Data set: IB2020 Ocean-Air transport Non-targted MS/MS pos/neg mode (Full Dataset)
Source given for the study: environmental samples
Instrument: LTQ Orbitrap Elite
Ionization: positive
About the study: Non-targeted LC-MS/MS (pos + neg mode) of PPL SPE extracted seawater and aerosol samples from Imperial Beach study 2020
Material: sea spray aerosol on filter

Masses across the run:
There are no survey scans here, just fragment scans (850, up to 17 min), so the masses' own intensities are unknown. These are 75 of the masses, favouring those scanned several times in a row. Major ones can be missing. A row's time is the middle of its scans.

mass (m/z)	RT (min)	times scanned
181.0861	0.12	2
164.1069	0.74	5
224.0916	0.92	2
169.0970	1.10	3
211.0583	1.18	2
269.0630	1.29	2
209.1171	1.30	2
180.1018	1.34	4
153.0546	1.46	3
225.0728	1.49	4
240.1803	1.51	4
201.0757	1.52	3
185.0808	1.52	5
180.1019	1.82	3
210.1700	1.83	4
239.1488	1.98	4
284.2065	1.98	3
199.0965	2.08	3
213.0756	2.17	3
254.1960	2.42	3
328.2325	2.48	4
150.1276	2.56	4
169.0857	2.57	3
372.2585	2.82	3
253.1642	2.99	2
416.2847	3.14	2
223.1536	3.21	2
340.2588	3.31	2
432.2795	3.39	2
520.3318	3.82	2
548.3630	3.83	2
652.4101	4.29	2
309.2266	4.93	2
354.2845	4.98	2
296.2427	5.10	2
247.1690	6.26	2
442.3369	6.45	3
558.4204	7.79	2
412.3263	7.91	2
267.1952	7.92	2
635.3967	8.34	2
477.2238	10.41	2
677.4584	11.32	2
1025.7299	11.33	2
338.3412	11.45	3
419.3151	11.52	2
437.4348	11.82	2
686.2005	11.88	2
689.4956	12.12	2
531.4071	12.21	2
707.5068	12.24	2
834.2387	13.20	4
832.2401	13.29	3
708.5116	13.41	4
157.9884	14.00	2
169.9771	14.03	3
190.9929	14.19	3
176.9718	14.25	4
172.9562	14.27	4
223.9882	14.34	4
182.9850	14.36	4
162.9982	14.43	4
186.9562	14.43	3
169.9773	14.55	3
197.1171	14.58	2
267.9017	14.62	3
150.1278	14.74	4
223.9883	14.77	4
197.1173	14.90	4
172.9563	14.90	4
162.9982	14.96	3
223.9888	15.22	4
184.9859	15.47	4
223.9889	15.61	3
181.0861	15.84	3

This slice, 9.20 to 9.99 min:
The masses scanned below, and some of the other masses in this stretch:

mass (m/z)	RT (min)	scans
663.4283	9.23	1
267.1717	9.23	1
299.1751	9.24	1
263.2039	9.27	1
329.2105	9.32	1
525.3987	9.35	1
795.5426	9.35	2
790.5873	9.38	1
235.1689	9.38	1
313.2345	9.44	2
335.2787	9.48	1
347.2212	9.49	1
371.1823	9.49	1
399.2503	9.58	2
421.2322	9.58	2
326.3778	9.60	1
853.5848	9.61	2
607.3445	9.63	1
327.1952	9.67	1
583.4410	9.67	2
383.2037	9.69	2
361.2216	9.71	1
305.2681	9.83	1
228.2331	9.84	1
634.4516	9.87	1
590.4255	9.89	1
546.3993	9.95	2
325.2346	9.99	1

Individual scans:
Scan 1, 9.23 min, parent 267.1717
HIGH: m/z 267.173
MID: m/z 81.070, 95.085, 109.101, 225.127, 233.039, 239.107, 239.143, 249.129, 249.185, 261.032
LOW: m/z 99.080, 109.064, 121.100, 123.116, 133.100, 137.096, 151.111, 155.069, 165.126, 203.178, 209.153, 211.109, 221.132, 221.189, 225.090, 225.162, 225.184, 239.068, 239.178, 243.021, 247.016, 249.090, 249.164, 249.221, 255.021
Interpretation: Losses from the precursor: C2H2O to 225.162, C4H8 to 211.109. Small ions: 137.096 C9H13O+, 123.116 C9H15+, 121.100 C9H13+, 109.101 C8H13+, 95.085 C7H11+, 81.070 C6H9+.

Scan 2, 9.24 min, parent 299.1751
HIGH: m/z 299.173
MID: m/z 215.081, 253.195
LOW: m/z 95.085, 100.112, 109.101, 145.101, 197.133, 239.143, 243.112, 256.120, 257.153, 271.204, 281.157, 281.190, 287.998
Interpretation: Composition C18H23N2O2+; not identified further. Estimated probability 0.93.
Peak formulas, by exact mass: 299.173 C18H23N2O2+ precursor | 257.153 C17H21O2+ loss of CH2N2 | 256.120 C15H16N2O2+• | 243.112 C14H15N2O2+ loss of C4H8 | 239.143 C17H19O+ loss of CH4N2O | 215.081 C12H11N2O2+ loss of C6H12 | 197.133 C15H17+ loss of C3H6N2O2 | 145.101 C11H13+ loss of C7H10N2O2 | 109.101 C8H13+ loss of C10H10N2O2 | 100.112 C6H14N+ loss of C12H9NO2 | 95.085 C7H11+

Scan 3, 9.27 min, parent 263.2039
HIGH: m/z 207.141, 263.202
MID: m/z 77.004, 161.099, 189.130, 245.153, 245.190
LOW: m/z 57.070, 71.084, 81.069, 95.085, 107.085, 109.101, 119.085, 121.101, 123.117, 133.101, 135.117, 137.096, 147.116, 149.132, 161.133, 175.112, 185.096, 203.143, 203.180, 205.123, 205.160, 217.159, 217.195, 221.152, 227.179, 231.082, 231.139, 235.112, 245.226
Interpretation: Losses from the precursor: C4H8 to 207.141.

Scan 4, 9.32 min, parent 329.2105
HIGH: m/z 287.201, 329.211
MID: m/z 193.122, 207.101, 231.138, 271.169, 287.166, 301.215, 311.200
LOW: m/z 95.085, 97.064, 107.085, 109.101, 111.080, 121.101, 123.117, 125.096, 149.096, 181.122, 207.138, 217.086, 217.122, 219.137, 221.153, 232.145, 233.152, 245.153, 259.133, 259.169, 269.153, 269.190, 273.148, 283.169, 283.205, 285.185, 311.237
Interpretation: Likely formula C21H28O3 ([M+H]+, ion C21H29O3+). Estimated probability 0.73.
Candidates for C21H28O3 [M+H]+, with the chance of each: CCCCCc1cc(O)c2c(c1)OC(C)(C)C1=C2CC(C)CC1=O (0.29) | CCCCCc1cc(O)c2c(c1)OC(C)(C)C1=C2C(=O)C(C)CC1 (0.05) | CCCCCc1cc(O)c2c(c1)OC(C)(C)C1=C2CC(C)(C)C1=O (0.03) | not listed (0.63)
Peak formulas, by exact mass: 329.211 C21H29O3+ precursor | 311.200 C21H27O2+ loss of H2O | 301.215 C20H29O2+ loss of CO | 285.185 C19H25O2+ loss of C2H4O | 283.205 C20H27O+ loss of CH2O2 | 273.148 C17H21O3+ loss of C4H8 | 271.169 C18H23O2+ loss of C3H6O | 269.190 C19H25O+ loss of C2H4O2 | 269.153 C18H21O2+ loss of C3H8O | 259.169 C17H23O2+ loss of C4H6O | 245.153 C16H21O2+ loss of C5H8O | 233.152 C15H21O2+ loss of C6H8O | 231.138 C15H19O2+ loss of C6H10O | 221.153 C14H21O2+ loss of C7H8O | 219.137 C14H19O2+ loss of C7H10O | 217.122 C14H17O2+ loss of C7H12O | 217.086 C13H13O3+ loss of C8H16 | 207.138 C13H19O2+ loss of C8H10O | 207.101 C12H15O3+ loss of C9H14 | 193.122 C12H17O2+ loss of C9H12O | 149.096 C10H13O+ loss of C11H16O2 | 123.117 C9H15+ | 121.101 C9H13+ | 111.080 C7H11O+ | 109.101 C8H13+ | 107.085 C8H11+ | 97.064 C6H9O+

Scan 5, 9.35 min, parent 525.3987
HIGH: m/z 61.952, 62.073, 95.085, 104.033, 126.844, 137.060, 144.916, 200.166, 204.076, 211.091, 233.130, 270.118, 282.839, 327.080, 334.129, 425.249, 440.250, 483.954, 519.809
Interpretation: Ion formula probably C27H57O9+. A better scan would help confirm this.

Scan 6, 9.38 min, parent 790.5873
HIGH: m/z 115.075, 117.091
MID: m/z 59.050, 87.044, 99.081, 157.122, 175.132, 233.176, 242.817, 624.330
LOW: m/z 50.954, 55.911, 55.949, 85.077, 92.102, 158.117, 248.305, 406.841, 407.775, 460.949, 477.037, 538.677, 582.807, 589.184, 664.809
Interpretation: Tentatively CC(O)COC(C)COC(C)COC(C)COC(C)COC(C)COC(C)COC(C)COC(C)COC(C)COC(C)COC(C)COC(C)CO (C39H80O14, [M+NH4]+). A better scan would help confirm this. Estimated probability 0.69.
Candidates for C39H80O14 [M+NH4]+, with the chance of each: CC(O)COC(C)COC(C)COC(C)COC(C)COC(C)COC(C)COC(C)COC(C)COC(C)COC(C)COC(C)COC(C)CO (0.69) | not listed (0.31)
Peak formulas, by exact mass: 175.132 C9H19O3+ | 158.117 C8H16NO2+ | 157.122 C9H17O2+ | 117.091 C6H13O2+ | 115.075 C6H11O2+ | 99.081 C6H11O+ | 87.044 C4H7O2+ | 59.050 C3H7O+

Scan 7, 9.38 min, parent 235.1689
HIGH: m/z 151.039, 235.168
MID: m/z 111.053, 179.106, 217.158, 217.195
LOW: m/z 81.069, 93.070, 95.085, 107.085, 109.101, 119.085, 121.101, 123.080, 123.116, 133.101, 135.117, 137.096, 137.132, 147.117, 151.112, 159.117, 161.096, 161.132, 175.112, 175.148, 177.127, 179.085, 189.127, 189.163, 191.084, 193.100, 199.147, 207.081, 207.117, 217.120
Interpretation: Likely formula C15H22O2 ([M+H]+, ion C15H23O2+).

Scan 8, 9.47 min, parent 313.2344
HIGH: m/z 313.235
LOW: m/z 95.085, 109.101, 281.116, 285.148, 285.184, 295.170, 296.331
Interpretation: Ion formula probably C16H34NaO4+. This ion alone may not settle the call.

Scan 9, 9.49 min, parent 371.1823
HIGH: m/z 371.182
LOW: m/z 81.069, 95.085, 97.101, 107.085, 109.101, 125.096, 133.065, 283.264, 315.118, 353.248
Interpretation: Likely formula C20H28O5 ([M+Na]+, ion C20H28NaO5+). Estimated probability 0.93.
Peak formulas, by exact mass: 371.182 C20H28NaO5+ precursor | 133.065 C9H9O+ | 125.096 C8H13O+ | 109.101 C8H13+ | 107.085 C8H11+ | 97.101 C7H13+ | 95.085 C7H11+ | 81.069 C6H9+

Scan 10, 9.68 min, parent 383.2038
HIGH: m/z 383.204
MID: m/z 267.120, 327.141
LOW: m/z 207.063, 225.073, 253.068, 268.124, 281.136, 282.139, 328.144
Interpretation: Likely Tributyl citrate, CCCCOC(=O)CC(O)(CC(=O)OCCCC)C(=O)OCCCC (C18H32O7, [M+Na]+). Estimated probability 0.86. Likely class: Carboxylic acids and derivatives.
Candidates for C18H32O7 [M+Na]+, with the chance of each: Tributyl citrate, CCCCOC(=O)CC(O)(CC(=O)OCCCC)C(=O)OCCCC (0.86) | tris(2-methylpropyl) 2-hydroxypropane-1,2,3-tricarboxylate, CC(C)COC(=O)CC(O)(CC(=O)OCC(C)C)C(=O)OCC(C)C (0.06) | not listed (0.08)
Peak formulas, by exact mass: 383.204 C18H32NaO7+ precursor | 327.141 C14H24NaO7+ loss of C4H8 | 281.136 C13H22NaO5+ loss of C5H10O2 | 267.120 C12H20NaO5+ loss of C6H12O2 | 253.068 C10H14NaO6+ loss of C8H18O | 207.063 C9H12NaO4+ loss of C9H20O3

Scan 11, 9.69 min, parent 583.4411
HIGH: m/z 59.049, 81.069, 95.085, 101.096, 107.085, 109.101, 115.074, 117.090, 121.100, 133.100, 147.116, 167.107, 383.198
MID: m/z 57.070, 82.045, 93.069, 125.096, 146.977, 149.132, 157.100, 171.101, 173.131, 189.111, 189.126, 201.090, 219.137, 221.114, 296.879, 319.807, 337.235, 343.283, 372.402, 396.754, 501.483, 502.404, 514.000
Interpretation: Ion formula probably C30H63O10+. Estimated probability 0.68.
Peak formulas, by exact mass: 219.137 C14H19O2+ | 201.090 C13H13O2+ | 189.126 C13H17O+ | 189.111 C9H17O4+ | 171.101 C9H15O3+ | 167.107 C10H15O2+ | 157.100 C12H13+ | 149.132 C11H17+ | 147.116 C11H15+ | 125.096 C8H13O+ | 121.100 C9H13+ | 117.090 C6H13O2+ | 115.074 C6H11O2+ | 109.101 C8H13+ | 107.085 C8H11+ | 101.096 C6H13O+ | 95.085 C7H11+ | 93.069 C7H9+ | 81.069 C6H9+ | 59.049 C3H7O+ | 57.070 C4H9+

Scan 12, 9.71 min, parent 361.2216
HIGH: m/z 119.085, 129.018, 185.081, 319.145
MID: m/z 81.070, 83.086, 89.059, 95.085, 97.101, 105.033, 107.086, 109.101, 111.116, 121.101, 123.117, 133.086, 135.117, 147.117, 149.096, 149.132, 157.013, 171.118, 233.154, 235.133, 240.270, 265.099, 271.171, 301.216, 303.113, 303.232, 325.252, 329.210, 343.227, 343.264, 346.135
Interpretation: Appears at about the same time as scan 10, and together they fit one molecule, C18H32O7, as [M+Na]+ there and [M+H]+ here. So this ion is probably C18H33O7+.
Peak formulas, by exact mass: 233.154 C15H21O2+ | 185.081 C9H13O4+ loss of C9H20O3 | 157.013 C6H5O5+ | 149.132 C11H17+ | 149.096 C10H13O+ | 147.117 C11H15+ | 135.117 C10H15+ | 133.086 C6H13O3+ | 129.018 C5H5O4+ | 123.117 C9H15+ | 121.101 C9H13+ | 119.085 C9H11+ | 111.116 C8H15+ | 109.101 C8H13+ | 107.086 C8H11+ | 105.033 C7H5O+ | 97.101 C7H13+ | 95.085 C7H11+ | 89.059 C4H9O2+ | 83.086 C6H11+ | 81.070 C6H9+

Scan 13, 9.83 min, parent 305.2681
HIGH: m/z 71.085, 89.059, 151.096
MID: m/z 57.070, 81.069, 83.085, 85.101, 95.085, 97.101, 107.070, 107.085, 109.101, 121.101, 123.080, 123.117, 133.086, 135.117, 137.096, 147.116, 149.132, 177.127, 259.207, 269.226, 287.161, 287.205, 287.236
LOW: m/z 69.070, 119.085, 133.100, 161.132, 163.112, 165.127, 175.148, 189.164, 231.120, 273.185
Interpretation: Tentatively 2-[2-(2-undecoxyethoxy)ethoxy]ethanol, CCCCCCCCCCCOCCOCCOCCO or a related isomer (C17H36O4, [M+H]+). Estimated probability 0.65. Likely class: Organooxygen compounds.
Peak formulas, by exact mass: 189.164 C14H21+ | 165.127 C11H17O+ | 161.132 C12H17+ | 151.096 C6H15O4+ loss of C11H22 | 149.132 C11H17+ | 147.116 C11H15+ | 137.096 C9H13O+ | 135.117 C10H15+ | 123.117 C9H15+ | 123.080 C8H11O+ | 121.101 C9H13+ | 119.085 C9H11+ | 109.101 C8H13+ | 107.085 C8H11+ | 107.070 C4H11O3+ loss of C13H26O | 97.101 C7H13+ | 95.085 C7H11+ | 85.101 C6H13+ | 83.085 C6H11+ | 81.069 C6H9+ | 71.085 C5H11+ | 69.070 C5H9+ | 57.070 C4H9+

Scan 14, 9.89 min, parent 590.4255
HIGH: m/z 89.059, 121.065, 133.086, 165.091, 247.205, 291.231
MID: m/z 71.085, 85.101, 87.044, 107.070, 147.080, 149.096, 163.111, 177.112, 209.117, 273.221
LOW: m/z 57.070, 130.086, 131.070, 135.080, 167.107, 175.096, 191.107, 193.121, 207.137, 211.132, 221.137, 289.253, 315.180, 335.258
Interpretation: Tentatively CCCCCCCCCc1ccc(OCCOCCOCCOCCOCCOCCOCCOCCO)cc1 or a related isomer (C31H56O9, [M+NH4]+). Estimated probability 0.52. Likely class: Phenol ethers.
Candidates for C31H56O9 [M+NH4]+, with the chance of each: CCCCCCCCCc1ccc(OCCOCCOCCOCCOCCOCCOCCOCCO)cc1 (0.30) | CCCCCCC(C)(C)c1ccc(OCCOCCOCCOCCOCCOCCOCCOCCO)cc1 (0.20) | not listed (0.50)
Peak formulas, by exact mass: 291.231 C19H31O2+ | 273.221 C19H29O+ | 247.205 C17H27O+ | 209.117 C12H17O3+ | 191.107 C12H15O2+ | 165.091 C10H13O2+ | 163.111 C11H15O+ | 149.096 C10H13O+ | 147.080 C10H11O+ | 131.070 C6H11O3+ | 121.065 C8H9O+ | 107.070 C4H11O3+ | 87.044 C4H7O2+ | 85.101 C6H13+ | 71.085 C5H11+

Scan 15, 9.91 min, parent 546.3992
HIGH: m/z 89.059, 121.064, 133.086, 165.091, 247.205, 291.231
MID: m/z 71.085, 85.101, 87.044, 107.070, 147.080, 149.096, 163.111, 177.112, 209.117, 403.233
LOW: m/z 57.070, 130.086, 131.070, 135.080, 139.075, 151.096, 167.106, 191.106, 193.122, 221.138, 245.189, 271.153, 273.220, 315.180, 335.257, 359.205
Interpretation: Tentatively CCCCCCCCCc1ccc(OCCOCCOCCOCCOCCOCCOCCO)cc1 or a related isomer (C29H52O8, [M+NH4]+). Estimated probability 0.52.
Candidates for C29H52O8 [M+NH4]+, with the chance of each: CCCCCCCCCc1ccc(OCCOCCOCCOCCOCCOCCOCCO)cc1 (0.22) | CCCCCCC(C)(C)c1ccc(OCCOCCOCCOCCOCCOCCOCCO)cc1 (0.18) | not listed (0.60)
Peak formulas, by exact mass: 403.233 C20H35O8+ loss of C9H21N | 291.231 C19H31O2+ | 273.220 C19H29O+ | 247.205 C17H27O+ | 209.117 C12H17O3+ | 191.106 C12H15O2+ | 165.091 C10H13O2+ | 163.111 C11H15O+ | 149.096 C10H13O+ | 147.080 C10H11O+ | 121.064 C8H9O+ | 107.070 C4H11O3+ | 87.044 C4H7O2+ | 85.101 C6H13+ | 71.085 C5H11+

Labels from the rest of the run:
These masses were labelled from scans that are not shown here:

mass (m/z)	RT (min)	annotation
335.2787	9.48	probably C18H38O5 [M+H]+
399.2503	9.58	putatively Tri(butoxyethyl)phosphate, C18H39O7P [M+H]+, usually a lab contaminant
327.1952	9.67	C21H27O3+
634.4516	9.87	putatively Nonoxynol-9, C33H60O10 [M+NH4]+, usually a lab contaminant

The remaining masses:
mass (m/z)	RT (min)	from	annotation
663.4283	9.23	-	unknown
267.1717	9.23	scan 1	unknown
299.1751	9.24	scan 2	C18H23N2O2+
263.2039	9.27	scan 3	unknown
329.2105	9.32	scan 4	probably C21H28O3 [M+H]+
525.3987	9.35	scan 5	tentatively C27H57O9+
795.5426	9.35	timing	probably [M+Na]+ of the molecule that gives 790.5873 (C39H80O14), usually a lab contaminant
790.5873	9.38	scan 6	tentatively CC(O)COC(C)COC(C)COC(C)COC(C)COC(C)COC(C)COC(C)COC(C)COC(C)COC(C)COC(C)COC(C)CO, C39H80O14 [M+NH4]+, usually a lab contaminant
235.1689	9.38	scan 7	probably C15H22O2 [M+H]+
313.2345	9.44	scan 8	tentatively C16H34NaO4+
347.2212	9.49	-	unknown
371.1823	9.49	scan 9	probably C20H28O5 [M+Na]+
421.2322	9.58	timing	probably [M+Na]+ of the molecule that gives 399.2503 (putatively Tri(butoxyethyl)phosphate), usually a lab contaminant
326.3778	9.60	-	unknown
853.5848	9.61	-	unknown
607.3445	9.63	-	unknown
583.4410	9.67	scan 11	tentatively C30H63O10+
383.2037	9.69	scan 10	likely Tributyl citrate, C18H32O7 [M+Na]+, usually a lab contaminant
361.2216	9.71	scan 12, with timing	probably [M+H]+ of the molecule that gives 383.2037 (likely Tributyl citrate), usually a lab contaminant
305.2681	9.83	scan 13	tentatively 2-[2-(2-undecoxyethoxy)ethoxy]ethanol or an isomer, C17H36O4 [M+H]+, usually a lab contaminant
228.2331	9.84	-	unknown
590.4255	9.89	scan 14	tentatively CCCCCCCCCc1ccc(OCCOCCOCCOCCOCCOCCOCCOCCO)cc1 or an isomer, C31H56O9 [M+NH4]+, usually a lab contaminant
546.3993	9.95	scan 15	tentatively CCCCCCCCCc1ccc(OCCOCCOCCOCCOCCOCCOCCO)cc1 or an isomer, C29H52O8 [M+NH4]+, usually a lab contaminant
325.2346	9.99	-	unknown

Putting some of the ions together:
- At 9.38 min, 2 masses probably come from one molecule, tentatively CC(O)COC(C)COC(C)COC(C)COC(C)COC(C)COC(C)COC(C)COC(C)COC(C)COC(C)COC(C)COC(C)CO (C39H80O14), usually a lab contaminant: 790.5873 [M+NH4]+ and 795.5426 [M+Na]+.
- At 9.58 min, 2 masses probably come from one molecule, putatively Tri(butoxyethyl)phosphate (C18H39O7P), usually a lab contaminant: 399.2503 [M+H]+ and 421.2322 [M+Na]+.
- At 9.69 min, 2 masses probably come from one molecule, likely Tributyl citrate (C18H32O7), usually a lab contaminant: 383.2037 [M+Na]+ and 361.2216 [M+H]+.